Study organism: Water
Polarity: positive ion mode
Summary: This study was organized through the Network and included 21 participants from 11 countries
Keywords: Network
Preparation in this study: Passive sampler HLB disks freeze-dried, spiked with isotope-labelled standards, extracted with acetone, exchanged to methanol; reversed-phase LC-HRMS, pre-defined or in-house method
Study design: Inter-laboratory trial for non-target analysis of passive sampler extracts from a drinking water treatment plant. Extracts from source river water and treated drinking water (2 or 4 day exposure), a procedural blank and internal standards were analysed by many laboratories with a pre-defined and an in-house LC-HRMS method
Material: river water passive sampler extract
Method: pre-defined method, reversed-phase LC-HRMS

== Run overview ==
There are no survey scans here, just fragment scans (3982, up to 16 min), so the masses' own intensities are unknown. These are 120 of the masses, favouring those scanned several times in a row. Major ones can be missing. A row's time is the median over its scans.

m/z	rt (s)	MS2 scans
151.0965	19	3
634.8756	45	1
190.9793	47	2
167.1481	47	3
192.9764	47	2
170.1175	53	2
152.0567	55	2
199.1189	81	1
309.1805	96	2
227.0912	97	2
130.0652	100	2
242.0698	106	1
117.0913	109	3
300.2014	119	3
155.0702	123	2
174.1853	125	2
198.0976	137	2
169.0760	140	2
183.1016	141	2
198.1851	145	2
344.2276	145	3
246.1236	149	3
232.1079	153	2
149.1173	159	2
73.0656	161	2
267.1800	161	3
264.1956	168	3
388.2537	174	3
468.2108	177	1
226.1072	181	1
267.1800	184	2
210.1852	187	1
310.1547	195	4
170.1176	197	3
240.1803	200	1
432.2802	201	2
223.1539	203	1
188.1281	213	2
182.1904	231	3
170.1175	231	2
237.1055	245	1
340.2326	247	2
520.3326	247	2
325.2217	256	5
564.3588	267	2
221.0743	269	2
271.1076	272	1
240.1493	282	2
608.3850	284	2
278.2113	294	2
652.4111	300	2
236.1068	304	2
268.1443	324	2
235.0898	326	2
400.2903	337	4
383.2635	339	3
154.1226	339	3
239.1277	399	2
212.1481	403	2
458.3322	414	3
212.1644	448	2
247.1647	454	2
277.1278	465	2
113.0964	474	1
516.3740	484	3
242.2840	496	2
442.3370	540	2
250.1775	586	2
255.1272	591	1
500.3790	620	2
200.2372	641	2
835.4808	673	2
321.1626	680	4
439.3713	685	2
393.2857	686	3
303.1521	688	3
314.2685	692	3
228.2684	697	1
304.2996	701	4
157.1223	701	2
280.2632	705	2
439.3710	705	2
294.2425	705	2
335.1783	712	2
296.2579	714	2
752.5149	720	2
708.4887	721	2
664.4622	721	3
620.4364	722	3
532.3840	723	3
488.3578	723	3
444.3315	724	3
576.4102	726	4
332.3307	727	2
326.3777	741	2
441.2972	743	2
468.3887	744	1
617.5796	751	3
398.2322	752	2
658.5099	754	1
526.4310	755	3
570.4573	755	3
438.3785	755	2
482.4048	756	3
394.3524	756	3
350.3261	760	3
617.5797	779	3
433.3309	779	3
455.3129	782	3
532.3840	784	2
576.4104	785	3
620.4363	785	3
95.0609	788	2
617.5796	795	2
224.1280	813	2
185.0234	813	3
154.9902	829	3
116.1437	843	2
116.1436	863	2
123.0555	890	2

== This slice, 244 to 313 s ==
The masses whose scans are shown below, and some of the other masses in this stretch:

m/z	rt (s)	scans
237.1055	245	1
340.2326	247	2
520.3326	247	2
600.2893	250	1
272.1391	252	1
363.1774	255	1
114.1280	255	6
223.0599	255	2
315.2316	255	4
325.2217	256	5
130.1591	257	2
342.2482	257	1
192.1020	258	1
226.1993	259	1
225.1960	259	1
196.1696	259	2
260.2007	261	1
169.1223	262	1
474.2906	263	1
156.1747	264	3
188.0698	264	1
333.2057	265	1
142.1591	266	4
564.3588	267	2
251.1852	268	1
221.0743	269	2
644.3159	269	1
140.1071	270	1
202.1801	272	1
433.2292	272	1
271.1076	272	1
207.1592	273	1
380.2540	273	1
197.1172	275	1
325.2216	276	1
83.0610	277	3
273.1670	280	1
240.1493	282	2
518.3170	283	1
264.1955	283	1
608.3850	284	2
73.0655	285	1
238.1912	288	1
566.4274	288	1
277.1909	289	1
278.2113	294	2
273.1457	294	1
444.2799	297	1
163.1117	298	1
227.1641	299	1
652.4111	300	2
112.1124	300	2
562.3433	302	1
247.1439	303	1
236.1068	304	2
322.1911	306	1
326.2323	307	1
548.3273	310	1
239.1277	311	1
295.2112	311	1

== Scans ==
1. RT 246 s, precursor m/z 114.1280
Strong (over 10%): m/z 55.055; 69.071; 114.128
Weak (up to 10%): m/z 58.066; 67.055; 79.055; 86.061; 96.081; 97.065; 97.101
Likely formula C7H15N ([M+H]+, ion C7H16N+).
Structure candidates for C7H15N [M+H]+, most likely first:
- Azocane, C1CCCNCCC1, p=11%
- 2,6-Dimethylpiperidine, CC1CCCC(C)N1, p=5%
- 2-ethylpiperidine, CCC1CCCCN1, p=5%
- 2,4-dimethylpiperidine, CC1CCNC(C)C1, p=4%
- something else, p=75%
Annotated peaks:
- 114.128 C7H16N+ (precursor)
- 97.101 C7H13+ (NH3 lost)
- 69.071 C5H9+ (C2H7N lost)
- 58.066 C3H8N+ (C4H8 lost)
- 55.055 C4H7+ (C3H9N lost)

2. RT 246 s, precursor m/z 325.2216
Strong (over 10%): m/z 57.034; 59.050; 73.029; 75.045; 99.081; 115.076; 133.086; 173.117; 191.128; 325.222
Likely formula C15H32O7 ([M+H]+, ion C15H33O7+).
Structure candidates for C15H32O7 [M+H]+, most likely first:
- CC(O)COCC(COCC(C)OCC(C)O)OCC(C)O, p=12%
- CC(O)COC(C)COCC(O)COC(C)COC(C)CO, p=5%
- something else, p=83%
Annotated peaks:
- 325.222 C15H33O7+ (precursor)
- 191.128 C9H19O4+
- 173.117 C9H17O3+
- 133.086 C6H13O3+
- 115.076 C6H11O2+
- 99.081 C6H11O+
- 75.045 C3H7O2+
- 73.029 C3H5O2+
- 59.050 C3H7O+
- 57.034 C3H5O+

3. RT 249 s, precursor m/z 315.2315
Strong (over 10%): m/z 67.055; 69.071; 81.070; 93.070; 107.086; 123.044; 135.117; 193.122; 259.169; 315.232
Likely formula C21H30O2 ([M+H]+, ion C21H31O2+).
Structure candidates for C21H30O2 [M+H]+, most likely first:
- delta9-Tetrahydrocannabinol, CCCCCc1cc(O)c2c(c1)OC(C)(C)C1CCC(C)=CC21, p=16%
- Cannabidiol, C=C(C)C1CCC(C)=CC1c1c(O)cc(CCCCC)cc1O, p=14%
- C=C(C)C1CC(C)C=CC1c1c(O)cc(CCCCC)cc1O, p=4%
- C=C(C)C1CCC=C(C)C1c1c(O)cc(CCCCC)cc1O, p=4%
- something else, p=62%
Annotated peaks:
- 315.232 C21H31O2+ (precursor)
- 259.169 C17H23O2+ (C4H8 lost)
- 193.122 C12H17O2+
- 135.117 C10H15+
- 123.044 C7H7O2+
- 107.086 C8H11+
- 93.070 C7H9+
- 81.070 C6H9+
- 69.071 C5H9+
- 67.055 C5H7+

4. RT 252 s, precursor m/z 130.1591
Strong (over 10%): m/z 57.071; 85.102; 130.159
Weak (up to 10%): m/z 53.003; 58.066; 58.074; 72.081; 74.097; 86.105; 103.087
Composition C8H20N+; not identified further.
Annotated peaks:
- 130.159 C8H20N+ (precursor)
- 85.102 C6H13+ (C2H7N lost)
- 74.097 C4H12N+ (C4H8 lost)
- 72.081 C4H10N+ (C4H10 lost)
- 58.066 C3H8N+ (C5H12 lost)
- 57.071 C4H9+ (C4H11N lost)

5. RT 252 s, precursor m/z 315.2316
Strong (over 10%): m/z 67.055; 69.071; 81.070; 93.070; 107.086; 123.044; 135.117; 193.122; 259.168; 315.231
Likely formula C21H30O2 ([M+H]+, ion C21H31O2+).
Structure candidates for C21H30O2 [M+H]+, most likely first:
- delta9-Tetrahydrocannabinol, CCCCCc1cc(O)c2c(c1)OC(C)(C)C1CCC(C)=CC21, p=16%
- Cannabidiol, C=C(C)C1CCC(C)=CC1c1c(O)cc(CCCCC)cc1O, p=14%
- C=C(C)C1CC(C)C=CC1c1c(O)cc(CCCCC)cc1O, p=4%
- C=C(C)C1CCC=C(C)C1c1c(O)cc(CCCCC)cc1O, p=4%
- something else, p=62%
Annotated peaks:
- 315.231 C21H31O2+ (precursor)
- 193.122 C12H17O2+
- 135.117 C10H15+
- 123.044 C7H7O2+
- 107.086 C8H11+
- 93.070 C7H9+
- 81.070 C6H9+
- 69.071 C5H9+
- 67.055 C5H7+

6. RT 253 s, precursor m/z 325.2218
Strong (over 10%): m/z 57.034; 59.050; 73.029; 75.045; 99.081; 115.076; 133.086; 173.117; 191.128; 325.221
Likely formula C15H32O7 ([M+H]+, ion C15H33O7+).
Structure candidates for C15H32O7 [M+H]+, most likely first:
- CC(O)COCC(COCC(C)OCC(C)O)OCC(C)O, p=12%
- CC(O)COC(C)COCC(O)COC(C)COC(C)CO, p=5%
- something else, p=83%
Annotated peaks:
- 325.221 C15H33O7+ (precursor)
- 191.128 C9H19O4+
- 173.117 C9H17O3+
- 133.086 C6H13O3+
- 115.076 C6H11O2+
- 99.081 C6H11O+
- 75.045 C3H7O2+
- 73.029 C3H5O2+
- 59.050 C3H7O+
- 57.034 C3H5O+

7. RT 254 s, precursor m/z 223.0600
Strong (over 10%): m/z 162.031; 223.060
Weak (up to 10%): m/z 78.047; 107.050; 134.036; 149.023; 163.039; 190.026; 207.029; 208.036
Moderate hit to Isofraxidin, COc1cc2ccc(=O)oc2c(OC)c1O; C11H10O5 as [M+H]+. The formula is firmer than the structure.
Annotated peaks:
- 223.060 C11H11O5+ (precursor)
- 208.036 C10H8O5+•
- 207.029 C10H7O5+ (CH4 lost)
- 190.026 C10H6O4+•
- 163.039 C9H7O3+ (C2H4O2 lost)
- 162.031 C9H6O3+•
- 134.036 C8H6O2+•
- 107.050 C7H7O+
- 78.047 C6H6+•

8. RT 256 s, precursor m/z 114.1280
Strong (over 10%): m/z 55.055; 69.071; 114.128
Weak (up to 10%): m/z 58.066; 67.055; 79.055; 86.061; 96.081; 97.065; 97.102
Likely formula C7H15N ([M+H]+, ion C7H16N+).
Structure candidates for C7H15N [M+H]+, most likely first:
- Azocane, C1CCCNCCC1, p=11%
- 2,6-Dimethylpiperidine, CC1CCCC(C)N1, p=5%
- 2-ethylpiperidine, CCC1CCCCN1, p=5%
- 2,4-dimethylpiperidine, CC1CCNC(C)C1, p=4%
- something else, p=75%
Annotated peaks:
- 114.128 C7H16N+ (precursor)
- 97.102 C7H13+ (NH3 lost)
- 69.071 C5H9+ (C2H7N lost)
- 58.066 C3H8N+ (C4H8 lost)
- 55.055 C4H7+ (C3H9N lost)

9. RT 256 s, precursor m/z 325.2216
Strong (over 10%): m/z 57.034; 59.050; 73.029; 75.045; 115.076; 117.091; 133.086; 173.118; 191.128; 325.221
Likely formula C15H32O7 ([M+H]+, ion C15H33O7+).
Structure candidates for C15H32O7 [M+H]+, most likely first:
- CC(O)COCC(COCC(C)OCC(C)O)OCC(C)O, p=12%
- CC(O)COC(C)COCC(O)COC(C)COC(C)CO, p=5%
- something else, p=83%
Annotated peaks:
- 325.221 C15H33O7+ (precursor)
- 191.128 C9H19O4+
- 173.118 C9H17O3+
- 133.086 C6H13O3+
- 117.091 C6H13O2+
- 115.076 C6H11O2+
- 75.045 C3H7O2+
- 73.029 C3H5O2+
- 59.050 C3H7O+
- 57.034 C3H5O+

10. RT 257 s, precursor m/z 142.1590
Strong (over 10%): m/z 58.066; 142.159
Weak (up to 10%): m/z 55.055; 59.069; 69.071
Composition C9H20N+; not identified further.
Structure candidates for C9H20N [M]+, most likely first:
- 1,1-dimethyl-2-propylpyrrolidin-1-ium, CCCC1CCC[N+]1(C)C, p=16%
- 1,1,2,2,3-pentamethylpyrrolidin-1-ium, CC1CC[N+](C)(C)C1(C)C, p=7%
- 1,1,3,5-tetramethylpiperidin-1-ium, CC1CC(C)C[N+](C)(C)C1, p=7%
- something else, p=70%
Annotated peaks:
- 142.159 C9H20N+ (precursor)
- 58.066 C3H8N+ (C6H12 lost)
- 55.055 C4H7+ (C5H13N lost)

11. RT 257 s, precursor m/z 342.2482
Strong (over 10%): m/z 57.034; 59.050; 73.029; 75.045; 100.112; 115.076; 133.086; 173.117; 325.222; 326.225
Elutes with scan 2, and together they fit one molecule, C15H32O7, as [M+H]+ there and [M+NH4]+ here. The ion is then C15H36NO7+.
Structure candidates for C15H32O7 [M+NH4]+, most likely first:
- CC(O)COCC(COCC(C)OCC(C)O)OCC(C)O, p=10%
- something else, p=90%
Annotated peaks:
- 173.117 C9H17O3+
- 133.086 C6H13O3+
- 115.076 C6H11O2+
- 75.045 C3H7O2+
- 73.029 C3H5O2+
- 59.050 C3H7O+
- 57.034 C3H5O+

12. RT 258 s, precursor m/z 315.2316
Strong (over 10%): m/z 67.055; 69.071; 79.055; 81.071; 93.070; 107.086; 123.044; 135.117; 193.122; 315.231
Likely formula C21H30O2 ([M+H]+, ion C21H31O2+).
Structure candidates for C21H30O2 [M+H]+, most likely first:
- delta9-Tetrahydrocannabinol, CCCCCc1cc(O)c2c(c1)OC(C)(C)C1CCC(C)=CC21, p=16%
- Cannabidiol, C=C(C)C1CCC(C)=CC1c1c(O)cc(CCCCC)cc1O, p=14%
- C=C(C)C1CC(C)C=CC1c1c(O)cc(CCCCC)cc1O, p=4%
- C=C(C)C1CCC=C(C)C1c1c(O)cc(CCCCC)cc1O, p=4%
- something else, p=62%
Annotated peaks:
- 315.231 C21H31O2+ (precursor)
- 193.122 C12H17O2+
- 135.117 C10H15+
- 123.044 C7H7O2+
- 107.086 C8H11+
- 93.070 C7H9+
- 81.071 C6H9+
- 79.055 C6H7+
- 69.071 C5H9+
- 67.055 C5H7+

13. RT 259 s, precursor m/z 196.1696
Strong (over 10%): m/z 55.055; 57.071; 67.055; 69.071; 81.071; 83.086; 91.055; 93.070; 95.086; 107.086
Composition C12H22NO+; not identified further.
Annotated peaks:
- 107.086 C8H11+ (C4H11NO lost)
- 95.086 C7H11+
- 93.070 C7H9+
- 91.055 C7H7+
- 83.086 C6H11+
- 81.071 C6H9+
- 69.071 C5H9+
- 67.055 C5H7+
- 57.071 C4H9+
- 55.055 C4H7+

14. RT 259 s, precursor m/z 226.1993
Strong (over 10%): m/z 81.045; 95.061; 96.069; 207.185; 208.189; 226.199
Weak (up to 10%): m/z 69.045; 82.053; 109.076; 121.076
Likely formula C13H24N2O ([M+H]+, ion C13H25N2O+). What was isolated is the M+1 isotope of that ion.

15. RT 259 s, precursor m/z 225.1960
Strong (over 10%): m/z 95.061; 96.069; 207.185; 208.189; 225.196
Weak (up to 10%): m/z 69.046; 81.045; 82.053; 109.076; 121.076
Likely formula C13H24N2O ([M+H]+, ion C13H25N2O+).
Structure candidates for C13H24N2O [M+H]+, most likely first:
- 1-(1H-imidazol-2-yl)decan-1-ol, CCCCCCCCCC(O)c1ncc[nH]1, p=31%
- something else, p=69%
Annotated peaks:
- 225.196 C13H25N2O+ (precursor)
- 207.185 C13H23N2+ (H2O lost)
- 121.076 C7H9N2+
- 109.076 C6H9N2+
- 95.061 C5H7N2+
- 81.045 C4H5N2+
- 69.046 C3H5N2+

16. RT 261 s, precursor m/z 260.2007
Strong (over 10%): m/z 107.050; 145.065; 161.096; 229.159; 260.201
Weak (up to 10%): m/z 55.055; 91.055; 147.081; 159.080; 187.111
Likely formula C17H25NO ([M+H]+, ion C17H26NO+).
Annotated peaks:
- 260.201 C17H26NO+ (precursor)
- 229.159 C16H21O+ (CH5N lost)
- 187.111 C13H15O+ (C4H11N lost)
- 161.096 C11H13O+ (C6H13N lost)
- 159.080 C11H11O+
- 147.081 C10H11O+
- 145.065 C10H9O+
- 107.050 C7H7O+
- 91.055 C7H7+
- 55.055 C4H7+

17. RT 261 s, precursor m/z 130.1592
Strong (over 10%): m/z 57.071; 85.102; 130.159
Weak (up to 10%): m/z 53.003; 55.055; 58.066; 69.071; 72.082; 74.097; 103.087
Composition C8H20N+; not identified further. Class: Organonitrogen compounds.
Annotated peaks:
- 130.159 C8H20N+ (precursor)
- 85.102 C6H13+ (C2H7N lost)
- 74.097 C4H12N+ (C4H8 lost)
- 72.082 C4H10N+ (C4H10 lost)
- 69.071 C5H9+
- 58.066 C3H8N+ (C5H12 lost)
- 57.071 C4H9+ (C4H11N lost)
- 55.055 C4H7+

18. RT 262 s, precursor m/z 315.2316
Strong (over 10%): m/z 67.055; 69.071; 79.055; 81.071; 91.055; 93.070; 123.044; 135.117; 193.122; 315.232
Likely formula C21H30O2 ([M+H]+, ion C21H31O2+).
Structure candidates for C21H30O2 [M+H]+, most likely first:
- delta9-Tetrahydrocannabinol, CCCCCc1cc(O)c2c(c1)OC(C)(C)C1CCC(C)=CC21, p=16%
- Cannabidiol, C=C(C)C1CCC(C)=CC1c1c(O)cc(CCCCC)cc1O, p=14%
- C=C(C)C1CC(C)C=CC1c1c(O)cc(CCCCC)cc1O, p=4%
- C=C(C)C1CCC=C(C)C1c1c(O)cc(CCCCC)cc1O, p=4%
- something else, p=62%
Annotated peaks:
- 315.232 C21H31O2+ (precursor)
- 193.122 C12H17O2+
- 135.117 C10H15+
- 123.044 C7H7O2+
- 93.070 C7H9+
- 91.055 C7H7+
- 81.071 C6H9+
- 79.055 C6H7+
- 69.071 C5H9+
- 67.055 C5H7+

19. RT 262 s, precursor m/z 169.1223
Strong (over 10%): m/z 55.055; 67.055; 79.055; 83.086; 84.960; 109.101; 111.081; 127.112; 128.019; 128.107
Composition C10H17O2+; not identified further.
Annotated peaks:
- 127.112 C8H15O+ (C2H2O lost)
- 111.081 C7H11O+ (C3H6O lost)
- 109.101 C8H13+ (C2H4O2 lost)
- 83.086 C6H11+ (C4H6O2 lost)
- 79.055 C6H7+ (C4H10O2 lost)
- 67.055 C5H7+
- 55.055 C4H7+

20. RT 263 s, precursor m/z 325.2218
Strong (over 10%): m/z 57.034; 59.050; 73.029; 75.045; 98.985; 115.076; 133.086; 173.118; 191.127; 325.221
Likely formula C15H32O7 ([M+H]+, ion C15H33O7+).
Structure candidates for C15H32O7 [M+H]+, most likely first:
- CC(O)COCC(COCC(C)OCC(C)O)OCC(C)O, p=12%
- CC(O)COC(C)COCC(O)COC(C)COC(C)CO, p=5%
- something else, p=83%
Annotated peaks:
- 325.221 C15H33O7+ (precursor)
- 191.127 C9H19O4+
- 173.118 C9H17O3+
- 133.086 C6H13O3+
- 115.076 C6H11O2+
- 75.045 C3H7O2+
- 73.029 C3H5O2+
- 59.050 C3H7O+
- 57.034 C3H5O+

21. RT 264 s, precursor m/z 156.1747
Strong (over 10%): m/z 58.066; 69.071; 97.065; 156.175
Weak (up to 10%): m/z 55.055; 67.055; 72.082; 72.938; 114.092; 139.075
Composition C10H22N+; not identified further.
Annotated peaks:
- 156.175 C10H22N+ (precursor)
- 72.082 C4H10N+ (C6H12 lost)
- 69.071 C5H9+ (C5H13N lost)
- 67.055 C5H7+
- 58.066 C3H8N+ (C7H14 lost)
- 55.055 C4H7+

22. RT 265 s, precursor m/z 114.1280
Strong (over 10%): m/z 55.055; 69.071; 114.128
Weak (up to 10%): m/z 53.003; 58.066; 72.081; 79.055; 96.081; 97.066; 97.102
Composition C7H16N+; not identified further.
Annotated peaks:
- 114.128 C7H16N+ (precursor)
- 97.102 C7H13+ (NH3 lost)
- 72.081 C4H10N+ (C3H6 lost)
- 69.071 C5H9+ (C2H7N lost)
- 58.066 C3H8N+ (C4H8 lost)
- 55.055 C4H7+ (C3H9N lost)

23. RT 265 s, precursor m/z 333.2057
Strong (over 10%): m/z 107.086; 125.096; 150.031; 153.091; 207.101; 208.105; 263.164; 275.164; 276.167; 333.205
Likely formula C20H28O4 ([M+H]+, ion C20H29O4+).
Structure candidates for C20H28O4 [M+H]+, most likely first:
- Cannabichromanon, CCCCCc1cc(O)c2c(c1)OC(C)(C)C(CCC(C)=O)C2=O, p=52%
- something else, p=48%
Annotated peaks:
- 333.205 C20H29O4+ (precursor)
- 275.164 C17H23O3+ (C3H6O lost)
- 207.101 C12H15O3+
- 153.091 C9H13O2+
- 150.031 C8H6O3+•
- 125.096 C8H13O+
- 107.086 C8H11+

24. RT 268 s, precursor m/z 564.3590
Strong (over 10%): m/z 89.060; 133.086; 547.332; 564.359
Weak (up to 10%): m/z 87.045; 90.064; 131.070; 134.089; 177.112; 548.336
[M+NH4]+ of dodecaethylene glycol (C24H50O13); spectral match. OCCOCCOCCOCCOCCOCCOCCOCCOCCOCCOCCOCCO A positional isomer or stereoisomer could give the same spectrum.
Annotated peaks:
- 564.359 C24H54NO13+ (precursor)
- 547.332 C24H51O13+ (NH3 lost)
- 177.112 C8H17O4+ (piece *CCOCCOCCOCCO)
- 133.086 C6H13O3+ (piece *CCOCCOCCO)
- 131.070 C6H11O3+
- 89.060 C4H9O2+ (piece *CCOCCO)
- 87.045 C4H7O2+

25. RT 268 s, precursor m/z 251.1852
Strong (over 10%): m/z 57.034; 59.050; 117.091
Tentatively Tetrapropylene glycol, CC(O)COC(C)COC(C)COC(C)CO (C12H26O5, [M+H]+).
Structure candidates for C12H26O5 [M+H]+, most likely first:
- Tetrapropylene glycol, CC(O)COC(C)COC(C)COC(C)CO, p=53%
- CC(O)COCC(C)OC(C)COCC(C)O, p=7%
- 1-[2-[2-(2-hydroxypropoxy)propoxy]propoxy]propan-2-ol, CC(O)COCC(C)OCC(C)OCC(C)O, p=6%
- 3-[3-[3-(3-hydroxypropoxy)propoxy]propoxy]propan-1-ol, OCCCOCCCOCCCOCCCO, p=4%
- something else, p=30%
Annotated peaks:
- 117.091 C6H13O2+
- 59.050 C3H7O+
- 57.034 C3H5O+

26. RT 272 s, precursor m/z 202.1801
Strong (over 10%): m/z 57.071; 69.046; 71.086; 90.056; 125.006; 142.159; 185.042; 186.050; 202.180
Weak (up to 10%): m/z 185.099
Ion formula probably C11H24NO2+. The call may need more than this one scan.
Annotated peaks:
- 202.180 C11H24NO2+ (precursor)
- 142.159 C9H20N+ (C2H4O2 lost)
- 90.056 C3H8NO2+
- 71.086 C5H11+
- 57.071 C4H9+

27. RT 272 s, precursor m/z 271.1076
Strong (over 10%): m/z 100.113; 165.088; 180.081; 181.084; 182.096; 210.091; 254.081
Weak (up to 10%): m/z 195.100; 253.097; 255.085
[M+H]+ of C15H14N2O3, probably 10,11-Dihydro-10,11-dihydroxycarbamazepine, NC(=O)N1c2ccccc2C(O)C(O)c2ccccc21.
Structure candidates for C15H14N2O3 [M+H]+, most likely first:
- 10,11-Dihydro-10,11-dihydroxycarbamazepine, NC(=O)N1c2ccccc2C(O)C(O)c2ccccc21, p=76%
- NC(=O)N1C2=CC(O)C(O)C=C2C=Cc2ccccc21, p=6%
- something else, p=18%
Annotated peaks:
- 253.097 C15H13N2O2+ (H2O lost)
- 210.091 C14H12NO+ (CH3NO2 lost)
- 182.096 C13H12N+ (C2H3NO3 lost)
- 180.081 C13H10N+ (C2H5NO3 lost)

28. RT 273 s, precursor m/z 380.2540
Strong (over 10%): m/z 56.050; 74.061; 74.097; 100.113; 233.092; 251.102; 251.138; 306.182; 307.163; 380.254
Celiprolol, CCN(CC)C(=O)Nc1ccc(OCC(O)CNC(C)(C)C)c(C(C)=O)c1; C20H33N3O4, [M+H]+. No standard was run.
Structure candidates for C20H33N3O4 [M+H]+, most likely first:
- Celiprolol, CCN(CC)C(=O)Nc1ccc(OCC(O)CNC(C)(C)C)c(C(C)=O)c1, p=92%
- something else, p=8%
Annotated peaks:
- 380.254 C20H34N3O4+ (precursor)
- 306.182 C16H24N3O3+ (C4H10O lost)
- 100.113 C6H14N+
- 74.097 C4H12N+
- 74.061 C3H8NO+
- 56.050 C3H6N+

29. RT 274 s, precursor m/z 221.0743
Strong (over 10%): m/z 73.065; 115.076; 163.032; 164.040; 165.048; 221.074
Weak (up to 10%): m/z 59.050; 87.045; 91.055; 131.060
Likely formula C11H12N2OS ([M+H]+, ion C11H13N2OS+).
Structure candidates for C11H12N2OS [M+H]+, most likely first:
- 1-(1-methylbenzimidazol-2-yl)sulfanylpropan-2-one, CC(=O)CSc1nc2ccccc2n1C, p=5%
- 1-[(6-methyl-1H-benzimidazol-2-yl)sulfanyl]propan-2-one, CC(=O)CSc1nc2ccc(C)cc2[nH]1, p=5%
- something else, p=90%
Annotated peaks:
- 221.074 C11H13N2OS+ (precursor)
- 165.048 C8H9N2S+ (C3H4O lost)
- 164.040 C8H8N2S+•
- 163.032 C8H7N2S+ (C3H6O lost)
- 131.060 C8H7N2+ (C3H6OS lost)
- 91.055 C7H7+
- 73.065 C4H9O+
- 59.050 C3H7O+

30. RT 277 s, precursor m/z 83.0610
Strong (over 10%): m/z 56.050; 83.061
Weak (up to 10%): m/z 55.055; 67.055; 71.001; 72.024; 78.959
Ion formula probably C4H7N2+.

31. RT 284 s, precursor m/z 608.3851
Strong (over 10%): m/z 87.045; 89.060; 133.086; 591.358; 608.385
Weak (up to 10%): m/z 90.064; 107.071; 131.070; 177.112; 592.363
Formula C26H54O14, ion [M+NH4]+. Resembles HO-PEG13-OH (OCCOCCOCCOCCOCCOCCOCCOCCOCCOCCOCCOCCOCCO) but not peak for peak; possibly an isomer.
Annotated peaks:
- 608.385 C26H58NO14+ (precursor)
- 177.112 C8H17O4+
- 133.086 C6H13O3+
- 89.060 C4H9O2+
- 87.045 C4H7O2+

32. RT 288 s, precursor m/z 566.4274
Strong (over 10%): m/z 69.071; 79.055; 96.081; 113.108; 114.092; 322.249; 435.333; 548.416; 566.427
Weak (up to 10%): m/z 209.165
Ion formula probably C30H56N5O5+. Class: Lactams.
Structure candidates for C30H55N5O5 [M+H]+, most likely first:
- O=C1CCCCCNC(=O)CCCCCNC(=O)CCCCCNC(=O)CCCCCNC(=O)CCCCCN1, p=48%
- something else, p=52%
Annotated peaks:
- 566.427 C30H56N5O5+ (precursor)
- 435.333 C24H43N4O3+
- 322.249 C18H32N3O2+
- 209.165 C12H21N2O+
- 114.092 C6H12NO+
- 113.108 C6H13N2+
- 96.081 C6H10N+
- 79.055 C6H7+
- 69.071 C5H9+

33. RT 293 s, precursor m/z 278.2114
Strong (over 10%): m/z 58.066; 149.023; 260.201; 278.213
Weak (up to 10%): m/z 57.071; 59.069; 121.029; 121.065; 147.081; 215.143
Venlafaxine, COc1ccc(C(CN(C)C)C2(O)CCCCC2)cc1; C17H27NO2, [M+H]+. No standard was run.
Structure candidates for C17H27NO2 [M+H]+, most likely first:
- Venlafaxine, COc1ccc(C(CN(C)C)C2(O)CCCCC2)cc1, p=92%
- something else, p=8%
Annotated peaks:
- 278.213 C17H28NO2+ (precursor)
- 260.201 C17H26NO+ (H2O lost)
- 121.065 C8H9O+
- 58.066 C3H8N+ dimethyliminium
- 57.071 C4H9+

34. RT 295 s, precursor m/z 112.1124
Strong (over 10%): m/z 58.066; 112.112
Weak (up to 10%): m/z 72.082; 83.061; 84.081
Composition C7H14N+; not identified further.
Structure candidates for C7H14N [M]+, most likely first:
- 1,1-dimethyl-3,6-dihydro-2H-pyridin-1-ium, C[N+]1(C)CC=CCC1, p=41%
- C=CC1CC[N+]1(C)C (in silico), p=3%
- something else, p=56%
Annotated peaks:
- 112.112 C7H14N+ (precursor)
- 58.066 C3H8N+ (C4H6 lost)

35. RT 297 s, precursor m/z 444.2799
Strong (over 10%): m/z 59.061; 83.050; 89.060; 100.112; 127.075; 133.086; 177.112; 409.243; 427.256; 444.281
Composition C19H42NO10+; not identified further.
Annotated peaks:
- 444.281 C19H42NO10+ (precursor)
- 177.112 C8H17O4+
- 133.086 C6H13O3+
- 127.075 C7H11O2+
- 89.060 C4H9O2+
- 83.050 C5H7O+

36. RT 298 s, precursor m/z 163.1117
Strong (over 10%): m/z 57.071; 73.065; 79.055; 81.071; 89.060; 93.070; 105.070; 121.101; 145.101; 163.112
Composition C11H15O+; not identified further.
Annotated peaks:
- 163.112 C11H15O+ (precursor)
- 145.101 C11H13+ (H2O lost)
- 121.101 C9H13+ (C2H2O lost)
- 105.070 C8H9+ (C3H6O lost)
- 93.070 C7H9+ (C4H6O lost)
- 81.071 C6H9+ (C5H6O lost)
- 79.055 C6H7+ (C5H8O lost)
- 73.065 C4H9O+ (C7H6 lost)
- 57.071 C4H9+

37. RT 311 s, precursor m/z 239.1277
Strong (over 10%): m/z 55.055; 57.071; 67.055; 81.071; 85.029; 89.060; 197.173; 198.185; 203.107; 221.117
Likely formula C13H18O4 ([M+H]+, ion C13H19O4+).
Annotated peaks:
- 221.117 C13H17O3+ (H2O lost)
- 203.107 C13H15O2+ (2 H2O lost)
- 89.060 C4H9O2+
- 85.029 C4H5O2+
- 81.071 C6H9+
- 67.055 C5H7+
- 57.071 C4H9+
- 55.055 C4H7+

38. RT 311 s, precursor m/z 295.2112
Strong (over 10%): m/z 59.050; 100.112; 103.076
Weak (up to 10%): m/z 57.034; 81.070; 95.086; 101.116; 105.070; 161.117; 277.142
Likely formula C14H30O6 ([M+H]+, ion C14H31O6+).
Annotated peaks:
- 103.076 C5H11O2+
- 59.050 C3H7O+

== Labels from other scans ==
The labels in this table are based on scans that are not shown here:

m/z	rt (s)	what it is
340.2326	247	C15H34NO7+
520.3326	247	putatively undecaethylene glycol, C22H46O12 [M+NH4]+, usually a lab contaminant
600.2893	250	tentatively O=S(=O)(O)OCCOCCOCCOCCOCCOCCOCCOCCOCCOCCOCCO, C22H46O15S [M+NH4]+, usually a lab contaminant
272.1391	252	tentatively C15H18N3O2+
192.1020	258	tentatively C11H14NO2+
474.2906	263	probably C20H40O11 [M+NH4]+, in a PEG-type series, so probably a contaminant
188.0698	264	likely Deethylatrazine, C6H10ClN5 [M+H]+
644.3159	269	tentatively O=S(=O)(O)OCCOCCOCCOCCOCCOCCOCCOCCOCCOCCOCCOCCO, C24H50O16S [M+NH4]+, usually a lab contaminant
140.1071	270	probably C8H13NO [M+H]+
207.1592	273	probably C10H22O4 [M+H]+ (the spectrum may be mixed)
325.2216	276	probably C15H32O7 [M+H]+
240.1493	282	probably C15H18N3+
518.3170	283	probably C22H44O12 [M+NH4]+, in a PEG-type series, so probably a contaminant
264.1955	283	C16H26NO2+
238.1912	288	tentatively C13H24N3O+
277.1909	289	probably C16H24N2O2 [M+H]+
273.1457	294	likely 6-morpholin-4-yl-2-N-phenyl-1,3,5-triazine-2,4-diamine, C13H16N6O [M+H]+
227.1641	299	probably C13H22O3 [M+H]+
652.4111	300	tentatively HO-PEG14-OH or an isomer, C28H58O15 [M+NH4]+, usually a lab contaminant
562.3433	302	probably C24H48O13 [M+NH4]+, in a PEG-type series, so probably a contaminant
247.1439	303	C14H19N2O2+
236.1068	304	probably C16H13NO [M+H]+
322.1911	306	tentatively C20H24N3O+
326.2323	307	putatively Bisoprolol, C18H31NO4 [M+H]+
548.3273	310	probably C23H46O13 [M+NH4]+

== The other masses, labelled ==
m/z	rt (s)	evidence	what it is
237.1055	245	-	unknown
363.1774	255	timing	probably [M+K]+ of the molecule that gives 325.2217 (C15H32O7)
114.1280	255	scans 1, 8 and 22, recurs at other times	probably C7H15N [M+H]+ (perhaps background, or a peak's tail)
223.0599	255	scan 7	tentatively Isofraxidin or an isomer, C11H10O5 [M+H]+
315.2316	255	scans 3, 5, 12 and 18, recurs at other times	probably C21H30O2 [M+H]+ (perhaps background, or a peak's tail)
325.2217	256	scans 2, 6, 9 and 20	probably C15H32O7 [M+H]+
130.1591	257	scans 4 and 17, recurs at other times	C8H20N+ (perhaps background, or a peak's tail)
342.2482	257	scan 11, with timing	probably [M+NH4]+ of the molecule that gives 325.2217 (C15H32O7)
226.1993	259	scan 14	perhaps an isotope peak of C13H25N2O+
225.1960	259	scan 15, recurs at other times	probably C13H24N2O [M+H]+ (perhaps background, or a peak's tail)
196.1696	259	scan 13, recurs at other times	C12H22NO+ (perhaps background, or a peak's tail)
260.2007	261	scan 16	probably C17H25NO [M+H]+
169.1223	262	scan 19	C10H17O2+
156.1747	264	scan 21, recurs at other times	C10H22N+ (perhaps background, or a peak's tail)
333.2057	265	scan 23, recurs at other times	probably C20H28O4 [M+H]+ (perhaps background, or a peak's tail)
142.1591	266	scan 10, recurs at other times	C9H20N+ (perhaps background, or a peak's tail)
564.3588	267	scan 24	putatively dodecaethylene glycol, C24H50O13 [M+NH4]+, usually a lab contaminant
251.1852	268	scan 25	tentatively Tetrapropylene glycol, C12H26O5 [M+H]+, usually a lab contaminant
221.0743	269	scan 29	probably C11H12N2OS [M+H]+
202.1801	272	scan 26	tentatively C11H24NO2+
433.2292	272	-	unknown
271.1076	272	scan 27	likely 10,11-Dihydro-10,11-dihydroxycarbamazepine, C15H14N2O3 [M+H]+
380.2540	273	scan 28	Celiprolol, C20H33N3O4 [M+H]+
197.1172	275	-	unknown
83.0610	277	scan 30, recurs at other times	tentatively C4H7N2+ (perhaps background, or a peak's tail)
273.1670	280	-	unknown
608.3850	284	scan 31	tentatively HO-PEG13-OH or an isomer, C26H54O14 [M+NH4]+, usually a lab contaminant
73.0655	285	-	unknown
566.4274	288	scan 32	tentatively C30H56N5O5+
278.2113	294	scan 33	Venlafaxine, C17H27NO2 [M+H]+
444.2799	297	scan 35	C19H42NO10+
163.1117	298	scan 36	C11H15O+
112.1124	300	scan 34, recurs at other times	C7H14N+ (perhaps background, or a peak's tail)
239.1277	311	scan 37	probably C13H18O4 [M+H]+
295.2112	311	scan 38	probably C14H30O6 [M+H]+

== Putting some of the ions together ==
- At 256 s, 3 masses probably come from one molecule, C15H32O7: 325.2217 [M+H]+, 342.2482 [M+NH4]+ and 363.1774 [M+K]+.